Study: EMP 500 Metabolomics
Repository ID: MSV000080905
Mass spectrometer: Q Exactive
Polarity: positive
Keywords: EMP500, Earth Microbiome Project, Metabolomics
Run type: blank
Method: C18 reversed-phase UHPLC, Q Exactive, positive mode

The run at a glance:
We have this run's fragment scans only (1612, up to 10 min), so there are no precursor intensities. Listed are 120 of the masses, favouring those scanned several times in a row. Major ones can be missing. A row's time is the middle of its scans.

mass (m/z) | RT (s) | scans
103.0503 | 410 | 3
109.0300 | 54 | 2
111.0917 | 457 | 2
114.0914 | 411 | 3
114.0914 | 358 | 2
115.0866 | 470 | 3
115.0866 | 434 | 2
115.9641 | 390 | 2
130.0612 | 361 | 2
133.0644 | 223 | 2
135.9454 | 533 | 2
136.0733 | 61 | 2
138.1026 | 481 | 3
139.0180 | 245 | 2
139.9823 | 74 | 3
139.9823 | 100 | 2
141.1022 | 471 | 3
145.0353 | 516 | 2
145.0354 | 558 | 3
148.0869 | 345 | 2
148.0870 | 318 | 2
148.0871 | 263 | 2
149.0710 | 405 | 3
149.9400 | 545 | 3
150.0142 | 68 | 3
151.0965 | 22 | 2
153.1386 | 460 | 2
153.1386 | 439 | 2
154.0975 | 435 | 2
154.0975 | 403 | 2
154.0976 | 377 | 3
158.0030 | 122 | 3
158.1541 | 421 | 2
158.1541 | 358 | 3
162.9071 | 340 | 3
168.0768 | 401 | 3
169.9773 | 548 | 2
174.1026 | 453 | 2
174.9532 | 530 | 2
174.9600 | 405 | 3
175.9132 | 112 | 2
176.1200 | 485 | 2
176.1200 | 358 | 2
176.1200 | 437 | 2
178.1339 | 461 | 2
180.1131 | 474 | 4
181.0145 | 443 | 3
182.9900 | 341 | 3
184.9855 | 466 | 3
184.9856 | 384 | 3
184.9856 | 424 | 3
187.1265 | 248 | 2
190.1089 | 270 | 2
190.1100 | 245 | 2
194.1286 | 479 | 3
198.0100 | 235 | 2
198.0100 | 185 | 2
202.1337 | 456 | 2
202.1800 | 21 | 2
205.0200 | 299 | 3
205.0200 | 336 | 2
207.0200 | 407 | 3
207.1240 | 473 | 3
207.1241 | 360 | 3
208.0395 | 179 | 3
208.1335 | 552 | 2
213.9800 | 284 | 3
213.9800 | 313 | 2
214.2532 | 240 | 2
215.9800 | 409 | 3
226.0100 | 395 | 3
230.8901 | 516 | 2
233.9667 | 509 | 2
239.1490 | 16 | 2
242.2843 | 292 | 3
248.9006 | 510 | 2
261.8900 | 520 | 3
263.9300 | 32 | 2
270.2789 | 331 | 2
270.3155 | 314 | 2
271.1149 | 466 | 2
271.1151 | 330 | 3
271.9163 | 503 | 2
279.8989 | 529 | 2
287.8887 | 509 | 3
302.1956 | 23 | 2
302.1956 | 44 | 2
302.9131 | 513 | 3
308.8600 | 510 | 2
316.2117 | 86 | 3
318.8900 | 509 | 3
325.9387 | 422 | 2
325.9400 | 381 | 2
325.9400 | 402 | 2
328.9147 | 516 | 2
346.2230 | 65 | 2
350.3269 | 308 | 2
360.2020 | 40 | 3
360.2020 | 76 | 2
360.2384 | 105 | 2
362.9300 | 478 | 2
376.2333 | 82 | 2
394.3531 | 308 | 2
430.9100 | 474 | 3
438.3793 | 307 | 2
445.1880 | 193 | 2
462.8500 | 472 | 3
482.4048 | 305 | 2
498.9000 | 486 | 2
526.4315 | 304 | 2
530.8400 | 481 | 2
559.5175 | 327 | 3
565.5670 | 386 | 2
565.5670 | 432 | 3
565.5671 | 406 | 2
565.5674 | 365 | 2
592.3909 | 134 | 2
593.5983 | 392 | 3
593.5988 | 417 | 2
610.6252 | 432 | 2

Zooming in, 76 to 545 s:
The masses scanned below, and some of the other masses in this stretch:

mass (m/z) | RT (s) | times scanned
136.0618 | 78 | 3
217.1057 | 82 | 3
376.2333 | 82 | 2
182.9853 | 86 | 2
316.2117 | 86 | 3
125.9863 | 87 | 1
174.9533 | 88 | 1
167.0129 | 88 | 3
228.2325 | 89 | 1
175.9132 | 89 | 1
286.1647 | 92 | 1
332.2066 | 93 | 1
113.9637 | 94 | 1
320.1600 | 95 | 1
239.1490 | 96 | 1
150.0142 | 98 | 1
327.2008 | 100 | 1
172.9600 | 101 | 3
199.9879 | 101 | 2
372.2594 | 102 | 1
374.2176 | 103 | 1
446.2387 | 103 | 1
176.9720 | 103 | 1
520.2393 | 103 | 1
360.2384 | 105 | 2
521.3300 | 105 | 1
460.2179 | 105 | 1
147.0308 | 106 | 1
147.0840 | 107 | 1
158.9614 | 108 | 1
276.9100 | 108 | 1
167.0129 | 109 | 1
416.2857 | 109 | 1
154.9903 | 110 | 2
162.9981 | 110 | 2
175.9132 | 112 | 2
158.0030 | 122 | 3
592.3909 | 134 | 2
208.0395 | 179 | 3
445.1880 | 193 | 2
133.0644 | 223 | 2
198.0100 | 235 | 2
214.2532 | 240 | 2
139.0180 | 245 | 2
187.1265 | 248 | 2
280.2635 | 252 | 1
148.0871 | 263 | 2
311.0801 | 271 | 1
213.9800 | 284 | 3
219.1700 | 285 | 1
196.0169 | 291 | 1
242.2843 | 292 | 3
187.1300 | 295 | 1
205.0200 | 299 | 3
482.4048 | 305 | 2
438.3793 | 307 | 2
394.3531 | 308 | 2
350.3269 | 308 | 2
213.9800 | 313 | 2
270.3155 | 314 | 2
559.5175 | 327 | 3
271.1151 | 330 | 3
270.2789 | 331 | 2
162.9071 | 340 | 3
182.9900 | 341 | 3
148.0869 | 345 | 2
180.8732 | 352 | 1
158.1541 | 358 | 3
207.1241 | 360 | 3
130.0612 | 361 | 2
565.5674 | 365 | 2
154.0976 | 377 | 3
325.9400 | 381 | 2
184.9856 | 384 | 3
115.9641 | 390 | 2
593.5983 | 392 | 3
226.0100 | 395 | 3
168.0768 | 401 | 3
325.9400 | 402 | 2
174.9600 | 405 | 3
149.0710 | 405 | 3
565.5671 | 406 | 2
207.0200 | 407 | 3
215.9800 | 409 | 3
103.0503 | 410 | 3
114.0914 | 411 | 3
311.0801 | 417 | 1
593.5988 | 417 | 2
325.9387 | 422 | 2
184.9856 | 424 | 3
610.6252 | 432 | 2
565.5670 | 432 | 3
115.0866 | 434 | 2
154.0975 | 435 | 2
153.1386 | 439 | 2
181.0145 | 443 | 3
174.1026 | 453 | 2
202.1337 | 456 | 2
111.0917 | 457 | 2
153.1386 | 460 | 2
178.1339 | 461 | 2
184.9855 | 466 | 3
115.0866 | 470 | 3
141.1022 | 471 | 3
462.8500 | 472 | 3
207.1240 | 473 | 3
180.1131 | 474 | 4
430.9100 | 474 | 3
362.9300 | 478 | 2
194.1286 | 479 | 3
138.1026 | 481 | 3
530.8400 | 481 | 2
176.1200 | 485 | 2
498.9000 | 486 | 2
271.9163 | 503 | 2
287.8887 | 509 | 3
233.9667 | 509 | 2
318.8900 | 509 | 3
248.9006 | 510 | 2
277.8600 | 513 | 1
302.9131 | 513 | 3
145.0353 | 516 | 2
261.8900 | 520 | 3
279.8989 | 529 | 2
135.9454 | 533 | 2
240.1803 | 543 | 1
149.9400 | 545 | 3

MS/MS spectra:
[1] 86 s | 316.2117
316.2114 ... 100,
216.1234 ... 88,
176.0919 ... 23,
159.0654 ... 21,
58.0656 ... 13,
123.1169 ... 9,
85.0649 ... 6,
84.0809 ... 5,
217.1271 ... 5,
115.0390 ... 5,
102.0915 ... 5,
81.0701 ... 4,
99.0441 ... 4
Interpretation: Tentatively COC(=O)CCC(=O)OCCN1C(C)(C)CC(O)CC1(C)C (C16H29NO5, [M+H]+). Confidence 0.65.
Ranked candidates for C16H29NO5 [M+H]+: COC(=O)CCC(=O)OCCN1C(C)(C)CC(O)CC1(C)C: 0.65; C=C(CC(=O)OC)OOCCN1C(C)(C)CC(O)CC1(C)C: 0.06; COC(=O)CCC(=O)OCCN1C(C)(C)CCC(O)C1(C)C: 0.03; not listed: 0.26
Assigned peaks: 58.0656 C3H8N+; 81.0701 C6H9+; 84.0809 C5H10N+; 85.0649 C5H9O+; 99.0441 C5H7O2+; 102.0915 C5H12NO+; 115.0390 C5H7O3+; 123.1169 C9H15+; 159.0654 C7H11O4+; 176.0919 C7H14NO4+; 216.1234 C10H18NO4+; 316.2114 C16H30NO5+ precursor

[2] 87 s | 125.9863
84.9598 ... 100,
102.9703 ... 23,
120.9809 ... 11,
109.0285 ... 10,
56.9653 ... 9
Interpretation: Probably not a sample metabolite as such: calcium adduct ion, CaC3H4NO2+. Confidence 0.65.

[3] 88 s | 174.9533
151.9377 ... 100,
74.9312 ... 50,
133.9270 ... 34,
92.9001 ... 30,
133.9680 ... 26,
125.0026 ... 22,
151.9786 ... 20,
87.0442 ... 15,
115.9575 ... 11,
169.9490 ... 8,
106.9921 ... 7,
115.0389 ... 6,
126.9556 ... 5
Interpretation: Reads as inorganic or metal-containing ion. Confidence 0.80.

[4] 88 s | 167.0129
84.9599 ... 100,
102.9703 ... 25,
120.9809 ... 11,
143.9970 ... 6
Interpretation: Probably not a sample metabolite as such: calcium adduct ion, CaC5H7N2O2+. Confidence 0.89.

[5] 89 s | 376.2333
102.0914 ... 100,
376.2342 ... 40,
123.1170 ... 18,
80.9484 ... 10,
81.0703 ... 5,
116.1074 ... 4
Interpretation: Ion formula probably C18H34NO7+. Confidence 0.58.
Assigned peaks: 81.0703 C6H9+; 102.0914 C5H12NO+; 116.1074 C6H14NO+; 123.1170 C9H15+; 376.2342 C18H34NO7+ precursor

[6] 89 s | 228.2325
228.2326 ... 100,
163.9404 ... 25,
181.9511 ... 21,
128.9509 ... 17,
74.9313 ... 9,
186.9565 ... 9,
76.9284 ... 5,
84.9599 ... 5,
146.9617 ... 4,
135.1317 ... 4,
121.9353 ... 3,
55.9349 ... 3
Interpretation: Reads as inorganic or metal-containing ion. Confidence 0.80.

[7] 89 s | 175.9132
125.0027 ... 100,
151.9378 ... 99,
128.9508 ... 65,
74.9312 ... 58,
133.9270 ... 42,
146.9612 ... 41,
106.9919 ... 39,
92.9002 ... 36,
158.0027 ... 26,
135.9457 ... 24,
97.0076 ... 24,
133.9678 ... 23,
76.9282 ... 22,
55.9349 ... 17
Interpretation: Reads as inorganic or metal-containing ion. Confidence 0.80.

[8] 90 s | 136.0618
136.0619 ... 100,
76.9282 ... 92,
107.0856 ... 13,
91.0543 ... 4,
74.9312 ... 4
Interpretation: Ion formula probably C5H6N5+.

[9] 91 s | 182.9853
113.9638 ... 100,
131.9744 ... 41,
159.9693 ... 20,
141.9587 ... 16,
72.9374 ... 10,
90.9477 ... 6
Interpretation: Reads as inorganic or metal-containing ion. Confidence 0.80.

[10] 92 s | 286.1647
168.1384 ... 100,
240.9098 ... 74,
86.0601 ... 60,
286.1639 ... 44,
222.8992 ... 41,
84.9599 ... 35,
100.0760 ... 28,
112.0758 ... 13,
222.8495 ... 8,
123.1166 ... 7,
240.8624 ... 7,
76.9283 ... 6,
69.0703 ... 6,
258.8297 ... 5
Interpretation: Ion formula probably C14H24NO5+. A better scan would help confirm this. Confidence 0.81.
Assigned peaks: 69.0703 C5H9+; 86.0601 C4H8NO+; 100.0760 C5H10NO+; 112.0758 C6H10NO+; 123.1166 C9H15+; 168.1384 C10H18NO+; 286.1639 C14H24NO5+ precursor

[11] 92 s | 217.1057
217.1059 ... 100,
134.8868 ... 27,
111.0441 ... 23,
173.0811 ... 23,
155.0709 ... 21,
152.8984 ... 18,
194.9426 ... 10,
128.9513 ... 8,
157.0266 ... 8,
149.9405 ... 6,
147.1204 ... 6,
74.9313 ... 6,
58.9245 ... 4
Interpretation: Ion formula probably C9H14N4NaO+.

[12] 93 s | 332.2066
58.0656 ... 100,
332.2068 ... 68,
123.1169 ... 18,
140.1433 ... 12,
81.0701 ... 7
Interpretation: Ion formula probably C16H30NO6+. A better scan would help confirm this. Confidence 0.70.
Assigned peaks: 58.0656 C3H8N+; 81.0701 C6H9+; 123.1169 C9H15+; 140.1433 C9H18N+; 332.2068 C16H30NO6+ precursor

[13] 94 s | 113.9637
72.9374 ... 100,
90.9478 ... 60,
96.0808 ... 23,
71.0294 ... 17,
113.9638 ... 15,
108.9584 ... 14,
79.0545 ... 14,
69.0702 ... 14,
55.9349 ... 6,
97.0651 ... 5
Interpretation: Probably not a sample metabolite as such: iron adduct ion, FeC2H4NO+. Confidence 0.97.

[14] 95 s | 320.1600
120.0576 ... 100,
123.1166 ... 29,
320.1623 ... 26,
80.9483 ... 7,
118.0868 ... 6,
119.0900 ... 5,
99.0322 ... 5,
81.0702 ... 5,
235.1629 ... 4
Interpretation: [M+H]+ of C16H21N3O4; a weak lead is Phe-Pro-Gly, NC(Cc1ccccc1)C(=O)N1CCCC1C(=O)NCC(=O)O or something close to it. Confidence 0.58. Class: Carboxylic acids and derivatives. A better scan would help confirm this.
Assigned peaks: 81.0702 C6H9+; 118.0868 C5H12NO2+; 120.0576 C8H8O+•; 123.1166 C9H15+; 320.1623 C16H22N3O4+ precursor

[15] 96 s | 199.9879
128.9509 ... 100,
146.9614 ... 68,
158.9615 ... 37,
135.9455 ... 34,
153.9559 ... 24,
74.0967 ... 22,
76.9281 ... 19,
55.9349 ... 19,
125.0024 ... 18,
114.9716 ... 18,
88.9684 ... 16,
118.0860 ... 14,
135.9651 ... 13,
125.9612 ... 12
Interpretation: Reads as inorganic or metal-containing ion. Confidence 0.80.

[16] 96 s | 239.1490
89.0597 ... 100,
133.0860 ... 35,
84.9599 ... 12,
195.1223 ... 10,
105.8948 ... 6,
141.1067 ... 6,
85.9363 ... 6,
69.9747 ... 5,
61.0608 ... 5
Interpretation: [M+H]+ of C10H22O6; probably pentaethylene glycol, OCCOCCOCCOCCOCCO or a near isomer. Confidence 0.80. Class: Organooxygen compounds.
Ranked candidates for C10H22O6 [M+H]+: pentaethylene glycol, OCCOCCOCCOCCOCCO: 0.42; not listed: 0.58
Assigned peaks: 89.0597 C4H9O2+; 133.0860 C6H13O3+; 195.1223 C8H19O5+ (C2H4O lost)

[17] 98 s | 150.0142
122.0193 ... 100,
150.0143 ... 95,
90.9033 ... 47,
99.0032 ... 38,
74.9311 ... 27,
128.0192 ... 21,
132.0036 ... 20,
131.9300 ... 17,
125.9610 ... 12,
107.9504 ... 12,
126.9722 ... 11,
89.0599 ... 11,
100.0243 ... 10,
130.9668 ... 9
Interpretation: Precursor loses H2O to 132.0036, CO to 122.0193. Formula: undetermined. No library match.

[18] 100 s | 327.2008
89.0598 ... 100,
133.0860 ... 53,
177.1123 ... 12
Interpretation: Likely heptaethylene glycol, OCCOCCOCCOCCOCCOCCOCCO (C14H30O8, [M+H]+). Confidence 0.73. Class: Organooxygen compounds.
Ranked candidates for C14H30O8 [M+H]+: heptaethylene glycol, OCCOCCOCCOCCOCCOCCOCCO: 0.73; not listed: 0.27
Assigned peaks: 89.0598 C4H9O2+; 133.0860 C6H13O3+; 177.1123 C8H17O4+

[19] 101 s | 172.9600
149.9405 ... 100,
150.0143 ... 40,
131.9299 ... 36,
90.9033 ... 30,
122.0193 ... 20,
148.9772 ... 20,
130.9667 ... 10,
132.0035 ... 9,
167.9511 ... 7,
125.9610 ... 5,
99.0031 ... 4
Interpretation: Reads as inorganic or metal-containing ion. Confidence 0.80.

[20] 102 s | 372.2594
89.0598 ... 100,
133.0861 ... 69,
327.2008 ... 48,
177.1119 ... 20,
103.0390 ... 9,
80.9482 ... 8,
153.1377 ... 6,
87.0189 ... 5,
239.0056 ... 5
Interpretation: Ion C16H38NO8+, likely [M+NH4]+ of C16H34O8; structure open. Confidence 0.85. Class: Organooxygen compounds.
Assigned peaks: 89.0598 C4H9O2+; 103.0390 C4H7O3+; 133.0861 C6H13O3+; 177.1119 C8H17O4+; 327.2008 C14H31O8+ (C2H7N lost)

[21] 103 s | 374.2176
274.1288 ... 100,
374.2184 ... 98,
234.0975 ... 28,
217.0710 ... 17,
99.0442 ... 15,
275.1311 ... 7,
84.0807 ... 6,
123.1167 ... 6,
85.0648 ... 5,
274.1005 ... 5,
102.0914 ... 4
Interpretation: Ion formula probably C18H32NO7+. Confidence 0.61.
Assigned peaks: 84.0807 C5H10N+; 85.0648 C5H9O+; 99.0442 C5H7O2+; 102.0914 C5H12NO+; 123.1167 C9H15+; 217.0710 C9H13O6+; 234.0975 C9H16NO6+; 274.1288 C12H20NO6+; 374.2184 C18H32NO7+ precursor

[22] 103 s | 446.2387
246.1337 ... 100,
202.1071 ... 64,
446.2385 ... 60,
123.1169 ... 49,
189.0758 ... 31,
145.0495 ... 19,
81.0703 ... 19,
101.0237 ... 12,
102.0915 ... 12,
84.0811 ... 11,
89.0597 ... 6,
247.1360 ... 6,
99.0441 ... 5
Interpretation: Ranked ion formulas (unconfirmed): C21H36NO9+, score 0.79. Under C21H36NO9+: peaks explained: 246.1337 C11H20NO5+, 202.1071 C9H16NO4+, 189.0758 C8H13O5+, 145.0495 C6H9O4+, 123.1169 C9H15+, 101.0237 C4H5O3+, 99.0441 C5H7O2+, 89.0597 C4H9O2+, 81.0703 C6H9+. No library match.

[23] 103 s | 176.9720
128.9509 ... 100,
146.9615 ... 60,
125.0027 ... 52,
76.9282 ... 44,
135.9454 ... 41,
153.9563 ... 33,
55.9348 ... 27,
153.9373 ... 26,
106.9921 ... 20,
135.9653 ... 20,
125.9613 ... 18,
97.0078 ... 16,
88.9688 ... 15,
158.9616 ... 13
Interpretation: Reads as inorganic or metal-containing ion. Confidence 0.80.

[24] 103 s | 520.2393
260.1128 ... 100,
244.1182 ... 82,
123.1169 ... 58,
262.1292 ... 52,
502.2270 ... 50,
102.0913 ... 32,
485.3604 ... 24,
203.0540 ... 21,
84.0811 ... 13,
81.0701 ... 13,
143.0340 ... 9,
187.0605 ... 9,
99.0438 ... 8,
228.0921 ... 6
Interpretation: Ion formula probably C24H34N5O8+. A better scan would help confirm this. Confidence 0.69.
Assigned peaks: 81.0701 C6H9+; 84.0811 C5H10N+; 99.0438 C5H7O2+; 102.0913 C5H12NO+; 123.1169 C9H15+; 143.0340 C6H7O4+; 187.0605 C8H11O5+; 203.0540 C6H9N3O5+•; 260.1128 C11H18NO6+

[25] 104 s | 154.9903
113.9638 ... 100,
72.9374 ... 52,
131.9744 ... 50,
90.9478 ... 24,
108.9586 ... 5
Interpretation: Reads as inorganic or metal-containing ion. Confidence 0.80.

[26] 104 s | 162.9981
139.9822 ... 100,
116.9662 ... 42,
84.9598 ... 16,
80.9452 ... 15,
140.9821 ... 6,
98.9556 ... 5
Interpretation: Reads as inorganic or metal-containing ion. Confidence 0.80.

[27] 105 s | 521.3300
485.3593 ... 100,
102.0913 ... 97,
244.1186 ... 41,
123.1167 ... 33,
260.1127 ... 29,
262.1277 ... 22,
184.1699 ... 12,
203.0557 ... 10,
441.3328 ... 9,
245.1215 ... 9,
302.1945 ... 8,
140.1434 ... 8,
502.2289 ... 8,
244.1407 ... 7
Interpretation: By mass alone: 140.1434 C9H18N+, 123.1167 C9H15+. Formula: undetermined. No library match.

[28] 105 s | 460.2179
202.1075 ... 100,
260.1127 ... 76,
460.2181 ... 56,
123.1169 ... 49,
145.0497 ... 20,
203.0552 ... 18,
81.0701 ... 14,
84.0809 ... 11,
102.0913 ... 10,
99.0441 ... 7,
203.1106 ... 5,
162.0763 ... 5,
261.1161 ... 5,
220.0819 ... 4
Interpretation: Ion formula probably C21H34NO10+. Confidence 0.58.
Ranked candidates for C21H33NO10 [M+H]+: CC1(C)CC(OC(=O)CCC(=O)O)CC(C)(C)N1CCOC(=O)CCC(=O)OCC(=O)O (in silico): 0.11; not listed: 0.89
Assigned peaks: 81.0701 C6H9+; 84.0809 C5H10N+; 99.0441 C5H7O2+; 102.0913 C5H12NO+; 123.1169 C9H15+; 145.0497 C6H9O4+; 162.0763 C6H12NO4+; 202.1075 C9H16NO4+; 203.0552 C8H11O6+; 220.0819 C8H14NO6+; 260.1127 C11H18NO6+; 460.2181 C21H34NO10+ precursor

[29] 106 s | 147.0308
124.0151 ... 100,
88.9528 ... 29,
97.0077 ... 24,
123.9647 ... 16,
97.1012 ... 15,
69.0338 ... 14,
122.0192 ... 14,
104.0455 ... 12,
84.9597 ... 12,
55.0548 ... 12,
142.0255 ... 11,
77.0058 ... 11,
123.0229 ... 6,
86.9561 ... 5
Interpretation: By mass alone: 69.0338 C4H5O+, 55.0548 C4H7+. Formula: undetermined. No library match.

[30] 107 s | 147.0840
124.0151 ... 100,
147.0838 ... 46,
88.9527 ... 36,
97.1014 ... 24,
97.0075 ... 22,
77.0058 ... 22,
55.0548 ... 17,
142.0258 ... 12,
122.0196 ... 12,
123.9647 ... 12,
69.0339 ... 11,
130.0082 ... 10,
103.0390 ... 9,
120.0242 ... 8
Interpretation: Ion formula probably C7H15OS+. Some main peaks are unassigned, so the spectrum may be mixed.

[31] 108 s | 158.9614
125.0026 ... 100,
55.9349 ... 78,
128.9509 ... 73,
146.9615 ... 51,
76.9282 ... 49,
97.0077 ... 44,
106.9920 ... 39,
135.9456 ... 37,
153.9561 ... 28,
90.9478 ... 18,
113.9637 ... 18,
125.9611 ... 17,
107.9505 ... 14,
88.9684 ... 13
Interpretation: Reads as salt cluster ion. Confidence 0.80.

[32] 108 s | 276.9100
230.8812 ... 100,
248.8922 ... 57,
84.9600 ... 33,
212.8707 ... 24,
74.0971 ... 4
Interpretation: Reads as inorganic or metal-containing ion. Confidence 0.80.

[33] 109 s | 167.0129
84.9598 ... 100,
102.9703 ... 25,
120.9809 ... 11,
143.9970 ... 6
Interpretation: Probably not a sample metabolite as such: calcium adduct ion, CaC5H7N2O2+. Confidence 0.89.

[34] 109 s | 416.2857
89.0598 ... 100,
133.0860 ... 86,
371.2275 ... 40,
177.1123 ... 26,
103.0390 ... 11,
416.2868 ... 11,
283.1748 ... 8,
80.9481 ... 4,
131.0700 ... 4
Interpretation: Ion C18H42NO9+, likely [M+NH4]+ of C18H38O9; structure open. Confidence 0.83.
Ranked candidates for C18H38O9 [M+NH4]+: 3,6,9,12,15,18,21,24-octaoxahexacosan-1-ol, CCOCCOCCOCCOCCOCCOCCOCCOCCO: 0.41; not listed: 0.59
Assigned peaks: 89.0598 C4H9O2+; 103.0390 C4H7O3+; 131.0700 C6H11O3+; 133.0860 C6H13O3+; 177.1123 C8H17O4+; 283.1748 C12H27O7+; 371.2275 C16H35O9+ (C2H7N lost); 416.2868 C18H42NO9+ precursor

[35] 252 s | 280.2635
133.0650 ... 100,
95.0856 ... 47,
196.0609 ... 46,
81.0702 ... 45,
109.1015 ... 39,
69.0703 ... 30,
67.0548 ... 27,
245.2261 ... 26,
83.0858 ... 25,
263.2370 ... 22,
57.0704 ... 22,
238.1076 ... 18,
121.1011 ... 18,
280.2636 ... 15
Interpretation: The ion is C18H34NO+. Confidence 0.98. Class: Fatty Acyls. A better scan would help confirm this.
Assigned peaks: 57.0704 C4H9+; 67.0548 C5H7+; 69.0703 C5H9+; 81.0702 C6H9+; 83.0858 C6H11+; 95.0856 C7H11+; 109.1015 C8H13+; 121.1011 C9H13+; 245.2261 C18H29+ (H2O + NH3 lost); 263.2370 C18H31O+ (NH3 lost); 280.2636 C18H34NO+ precursor

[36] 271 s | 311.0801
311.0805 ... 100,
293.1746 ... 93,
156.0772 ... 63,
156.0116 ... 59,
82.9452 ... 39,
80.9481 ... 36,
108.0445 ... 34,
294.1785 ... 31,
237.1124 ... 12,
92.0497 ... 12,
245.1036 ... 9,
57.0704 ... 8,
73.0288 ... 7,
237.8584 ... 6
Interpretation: The ion is C12H15N4O4S+.

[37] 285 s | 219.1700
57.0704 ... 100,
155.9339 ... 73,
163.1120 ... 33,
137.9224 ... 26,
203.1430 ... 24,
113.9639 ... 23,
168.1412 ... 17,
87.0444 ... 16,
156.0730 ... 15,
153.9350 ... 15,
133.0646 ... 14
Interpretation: By mass alone: 87.0444 C4H7O2+, 57.0704 C4H9+. Formula: undetermined. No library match.

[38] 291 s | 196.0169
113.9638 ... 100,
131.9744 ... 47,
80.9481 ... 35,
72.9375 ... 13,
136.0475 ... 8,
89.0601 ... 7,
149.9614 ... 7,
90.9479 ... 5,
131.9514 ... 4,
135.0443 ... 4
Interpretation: Reads as inorganic or metal-containing ion. Confidence 0.80.

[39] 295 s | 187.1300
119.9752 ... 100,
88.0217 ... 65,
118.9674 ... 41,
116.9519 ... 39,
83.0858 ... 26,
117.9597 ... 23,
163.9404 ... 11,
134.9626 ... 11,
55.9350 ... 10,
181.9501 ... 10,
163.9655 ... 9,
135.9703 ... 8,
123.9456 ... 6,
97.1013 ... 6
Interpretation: Formula: undetermined. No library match.

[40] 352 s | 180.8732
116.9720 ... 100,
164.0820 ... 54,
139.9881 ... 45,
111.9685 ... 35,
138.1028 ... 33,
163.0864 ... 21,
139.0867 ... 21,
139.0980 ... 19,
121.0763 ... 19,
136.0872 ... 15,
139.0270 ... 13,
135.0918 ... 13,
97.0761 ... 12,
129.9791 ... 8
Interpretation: Formula: undetermined. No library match.

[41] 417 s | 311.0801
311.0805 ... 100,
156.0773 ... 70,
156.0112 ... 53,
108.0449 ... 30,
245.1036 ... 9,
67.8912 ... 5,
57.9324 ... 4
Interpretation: Likely Sulfadimethoxine, COc1cc(NS(=O)(=O)c2ccc(N)cc2)nc(OC)n1 (C12H14N4O4S, [M+H]+). Confidence 0.77. Class: Benzene and substituted derivatives.
Ranked candidates for C12H14N4O4S [M+H]+: Sulfadimethoxine, COc1cc(NS(=O)(=O)c2ccc(N)cc2)nc(OC)n1: 0.77; sulphamoprine, COc1cc(OC)nc(NS(=O)(=O)c2ccc(N)cc2)n1: 0.09; Sulfadoxine, COc1ncnc(NS(=O)(=O)c2ccc(N)cc2)c1OC: 0.05; not listed: 0.09
Assigned peaks: 108.0449 C6H6NO+; 156.0112 C6H6NO2S+; 156.0773 C6H10N3O2+; 245.1036 C12H13N4O2+ (H2O2S lost); 311.0805 C12H15N4O4S+ precursor

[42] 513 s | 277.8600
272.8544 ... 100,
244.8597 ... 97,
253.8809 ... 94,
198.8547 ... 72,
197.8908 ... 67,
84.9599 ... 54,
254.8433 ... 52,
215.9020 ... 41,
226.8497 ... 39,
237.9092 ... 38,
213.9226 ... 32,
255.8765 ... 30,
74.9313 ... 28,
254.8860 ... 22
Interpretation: Reads as inorganic or metal-containing ion. Confidence 0.80.

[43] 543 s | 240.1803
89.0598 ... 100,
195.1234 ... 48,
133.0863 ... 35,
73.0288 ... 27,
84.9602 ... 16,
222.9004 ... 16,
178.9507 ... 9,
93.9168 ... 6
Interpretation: [M+NH4]+ of C10H22O5; a weak lead is 3,6,9,12-Tetraoxatetradecan-1-ol, CCOCCOCCOCCOCCO or something close to it. Confidence 0.52. Class: Organooxygen compounds.
Ranked candidates for C10H22O5 [M+NH4]+: 3,6,9,12-Tetraoxatetradecan-1-ol, CCOCCOCCOCCOCCO: 0.44; not listed: 0.56
Assigned peaks: 73.0288 C3H5O2+; 89.0598 C4H9O2+; 195.1234 C8H19O5+ (C2H7N lost)

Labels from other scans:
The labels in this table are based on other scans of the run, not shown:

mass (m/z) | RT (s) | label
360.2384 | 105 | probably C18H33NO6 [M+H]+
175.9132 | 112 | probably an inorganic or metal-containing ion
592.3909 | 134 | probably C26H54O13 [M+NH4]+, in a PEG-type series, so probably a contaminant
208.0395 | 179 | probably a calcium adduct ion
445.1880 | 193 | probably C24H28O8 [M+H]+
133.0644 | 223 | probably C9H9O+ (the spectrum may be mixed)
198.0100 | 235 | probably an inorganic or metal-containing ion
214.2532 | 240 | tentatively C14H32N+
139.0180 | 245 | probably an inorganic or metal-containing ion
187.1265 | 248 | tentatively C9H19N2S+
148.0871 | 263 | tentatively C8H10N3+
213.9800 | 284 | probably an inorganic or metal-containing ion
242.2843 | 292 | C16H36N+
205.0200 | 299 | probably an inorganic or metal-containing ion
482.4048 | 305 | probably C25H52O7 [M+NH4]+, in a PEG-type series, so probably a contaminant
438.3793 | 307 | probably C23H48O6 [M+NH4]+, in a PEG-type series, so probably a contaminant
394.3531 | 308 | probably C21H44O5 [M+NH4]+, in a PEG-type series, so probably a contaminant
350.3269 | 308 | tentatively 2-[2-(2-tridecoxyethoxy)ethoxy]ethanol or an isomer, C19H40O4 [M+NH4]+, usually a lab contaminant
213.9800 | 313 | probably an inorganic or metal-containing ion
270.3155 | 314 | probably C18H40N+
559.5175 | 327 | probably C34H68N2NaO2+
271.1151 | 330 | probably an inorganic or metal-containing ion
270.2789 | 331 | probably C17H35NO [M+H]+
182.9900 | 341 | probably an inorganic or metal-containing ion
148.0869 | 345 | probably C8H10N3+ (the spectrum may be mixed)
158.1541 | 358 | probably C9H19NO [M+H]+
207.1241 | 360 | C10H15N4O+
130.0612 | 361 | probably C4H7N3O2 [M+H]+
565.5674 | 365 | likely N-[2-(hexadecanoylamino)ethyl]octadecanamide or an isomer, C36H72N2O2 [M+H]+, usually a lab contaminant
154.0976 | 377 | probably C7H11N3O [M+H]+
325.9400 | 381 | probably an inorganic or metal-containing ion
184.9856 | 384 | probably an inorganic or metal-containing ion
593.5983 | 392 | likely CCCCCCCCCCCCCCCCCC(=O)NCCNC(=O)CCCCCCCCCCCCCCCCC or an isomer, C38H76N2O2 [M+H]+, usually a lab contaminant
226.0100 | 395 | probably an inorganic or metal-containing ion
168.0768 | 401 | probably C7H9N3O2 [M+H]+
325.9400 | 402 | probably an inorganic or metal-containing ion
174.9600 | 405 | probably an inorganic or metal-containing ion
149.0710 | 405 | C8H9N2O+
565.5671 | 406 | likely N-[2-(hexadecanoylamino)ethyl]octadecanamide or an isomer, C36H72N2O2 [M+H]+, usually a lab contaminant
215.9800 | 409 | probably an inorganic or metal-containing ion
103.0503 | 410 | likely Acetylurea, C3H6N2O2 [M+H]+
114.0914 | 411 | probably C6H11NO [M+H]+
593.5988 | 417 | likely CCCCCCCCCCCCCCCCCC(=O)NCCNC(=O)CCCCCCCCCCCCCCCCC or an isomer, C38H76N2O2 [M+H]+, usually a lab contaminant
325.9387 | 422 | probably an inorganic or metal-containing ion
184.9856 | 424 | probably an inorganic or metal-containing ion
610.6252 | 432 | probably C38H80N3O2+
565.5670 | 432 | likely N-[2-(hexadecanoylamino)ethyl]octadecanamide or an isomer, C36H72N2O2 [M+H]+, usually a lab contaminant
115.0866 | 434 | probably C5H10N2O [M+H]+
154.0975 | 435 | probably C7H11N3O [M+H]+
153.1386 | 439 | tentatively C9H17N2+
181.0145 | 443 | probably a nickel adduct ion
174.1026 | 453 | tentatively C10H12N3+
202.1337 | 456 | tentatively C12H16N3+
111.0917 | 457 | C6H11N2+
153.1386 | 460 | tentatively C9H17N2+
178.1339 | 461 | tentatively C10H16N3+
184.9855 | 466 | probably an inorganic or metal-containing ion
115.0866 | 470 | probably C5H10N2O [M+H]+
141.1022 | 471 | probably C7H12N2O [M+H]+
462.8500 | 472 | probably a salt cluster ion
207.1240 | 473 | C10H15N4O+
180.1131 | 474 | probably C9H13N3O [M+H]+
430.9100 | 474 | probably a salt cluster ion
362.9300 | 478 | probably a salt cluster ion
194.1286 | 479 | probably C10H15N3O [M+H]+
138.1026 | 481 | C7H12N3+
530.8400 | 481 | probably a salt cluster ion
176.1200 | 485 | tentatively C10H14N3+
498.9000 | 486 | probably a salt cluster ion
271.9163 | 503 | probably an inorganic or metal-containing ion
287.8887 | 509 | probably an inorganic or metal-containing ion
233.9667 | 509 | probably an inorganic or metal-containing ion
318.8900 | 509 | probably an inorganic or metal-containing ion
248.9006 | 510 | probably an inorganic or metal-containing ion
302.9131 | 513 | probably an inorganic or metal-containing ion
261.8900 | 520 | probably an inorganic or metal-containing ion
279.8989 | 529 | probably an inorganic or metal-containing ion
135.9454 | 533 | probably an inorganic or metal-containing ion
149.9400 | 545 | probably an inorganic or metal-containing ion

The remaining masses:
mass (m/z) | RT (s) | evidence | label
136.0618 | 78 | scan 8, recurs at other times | tentatively C5H6N5+ (perhaps background, or a peak's tail)
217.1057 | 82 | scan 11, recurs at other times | tentatively C9H14N4NaO+ (perhaps background, or a peak's tail)
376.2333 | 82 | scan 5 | tentatively C18H34NO7+
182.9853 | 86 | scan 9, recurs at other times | probably an inorganic or metal-containing ion (perhaps background, or a peak's tail)
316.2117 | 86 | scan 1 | tentatively COC(=O)CCC(=O)OCCN1C(C)(C)CC(O)CC1(C)C, C16H29NO5 [M+H]+, usually a lab contaminant
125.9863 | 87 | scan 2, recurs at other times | probably a calcium adduct ion (perhaps background, or a peak's tail)
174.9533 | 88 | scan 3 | probably an inorganic or metal-containing ion
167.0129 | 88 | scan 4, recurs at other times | probably a calcium adduct ion (perhaps background, or a peak's tail)
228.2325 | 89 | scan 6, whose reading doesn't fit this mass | unassigned
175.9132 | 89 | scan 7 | probably an inorganic or metal-containing ion
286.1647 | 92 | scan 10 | tentatively C14H24NO5+
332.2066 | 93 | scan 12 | tentatively C16H30NO6+
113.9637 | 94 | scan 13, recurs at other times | probably an iron adduct ion (perhaps background, or a peak's tail)
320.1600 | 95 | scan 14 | tentatively Phe-Pro-Gly or an isomer, C16H21N3O4 [M+H]+
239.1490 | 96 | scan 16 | likely pentaethylene glycol or an isomer, C10H22O6 [M+H]+, usually a lab contaminant
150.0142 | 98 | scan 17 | unassigned
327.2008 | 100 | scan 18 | likely heptaethylene glycol, C14H30O8 [M+H]+, usually a lab contaminant
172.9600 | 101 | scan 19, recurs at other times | probably an inorganic or metal-containing ion (perhaps background, or a peak's tail)
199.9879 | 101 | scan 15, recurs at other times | probably an inorganic or metal-containing ion (perhaps background, or a peak's tail)
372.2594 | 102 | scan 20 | probably C16H34O8 [M+NH4]+, in a PEG-type series, so probably a contaminant
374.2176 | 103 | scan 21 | tentatively C18H32NO7+
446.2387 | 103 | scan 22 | unassigned
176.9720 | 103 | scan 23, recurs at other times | probably an inorganic or metal-containing ion (perhaps background, or a peak's tail)
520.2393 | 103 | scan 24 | tentatively C24H34N5O8+
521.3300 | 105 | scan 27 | unassigned
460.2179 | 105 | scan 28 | tentatively C21H34NO10+
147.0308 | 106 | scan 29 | unassigned
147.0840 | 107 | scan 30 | tentatively C7H15OS+ (the spectrum may be mixed)
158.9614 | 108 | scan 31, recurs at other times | probably a salt cluster ion (perhaps background, or a peak's tail)
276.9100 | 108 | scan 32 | probably an inorganic or metal-containing ion
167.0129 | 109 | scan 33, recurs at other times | probably a calcium adduct ion (perhaps background, or a peak's tail)
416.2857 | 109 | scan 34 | probably C18H38O9 [M+NH4]+, in a PEG-type series, so probably a contaminant
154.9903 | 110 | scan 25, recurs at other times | probably an inorganic or metal-containing ion (perhaps background, or a peak's tail)
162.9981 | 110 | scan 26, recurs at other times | probably an inorganic or metal-containing ion (perhaps background, or a peak's tail)
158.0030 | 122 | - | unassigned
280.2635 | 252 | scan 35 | probably C18H34NO+
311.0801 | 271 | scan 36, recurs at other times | probably C12H15N4O4S+ (perhaps background, or a peak's tail)
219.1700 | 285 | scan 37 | unassigned
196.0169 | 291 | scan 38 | probably an inorganic or metal-containing ion
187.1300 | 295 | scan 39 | unassigned
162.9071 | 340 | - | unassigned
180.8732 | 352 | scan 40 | unassigned
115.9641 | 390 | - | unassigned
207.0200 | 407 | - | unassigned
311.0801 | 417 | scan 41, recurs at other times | likely Sulfadimethoxine, C12H14N4O4S [M+H]+, often an added standard (perhaps background, or a peak's tail)
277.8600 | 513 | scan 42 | probably an inorganic or metal-containing ion
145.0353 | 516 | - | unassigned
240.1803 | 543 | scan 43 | tentatively 3,6,9,12-Tetraoxatetradecan-1-ol or an isomer, C10H22O5 [M+NH4]+, usually a lab contaminant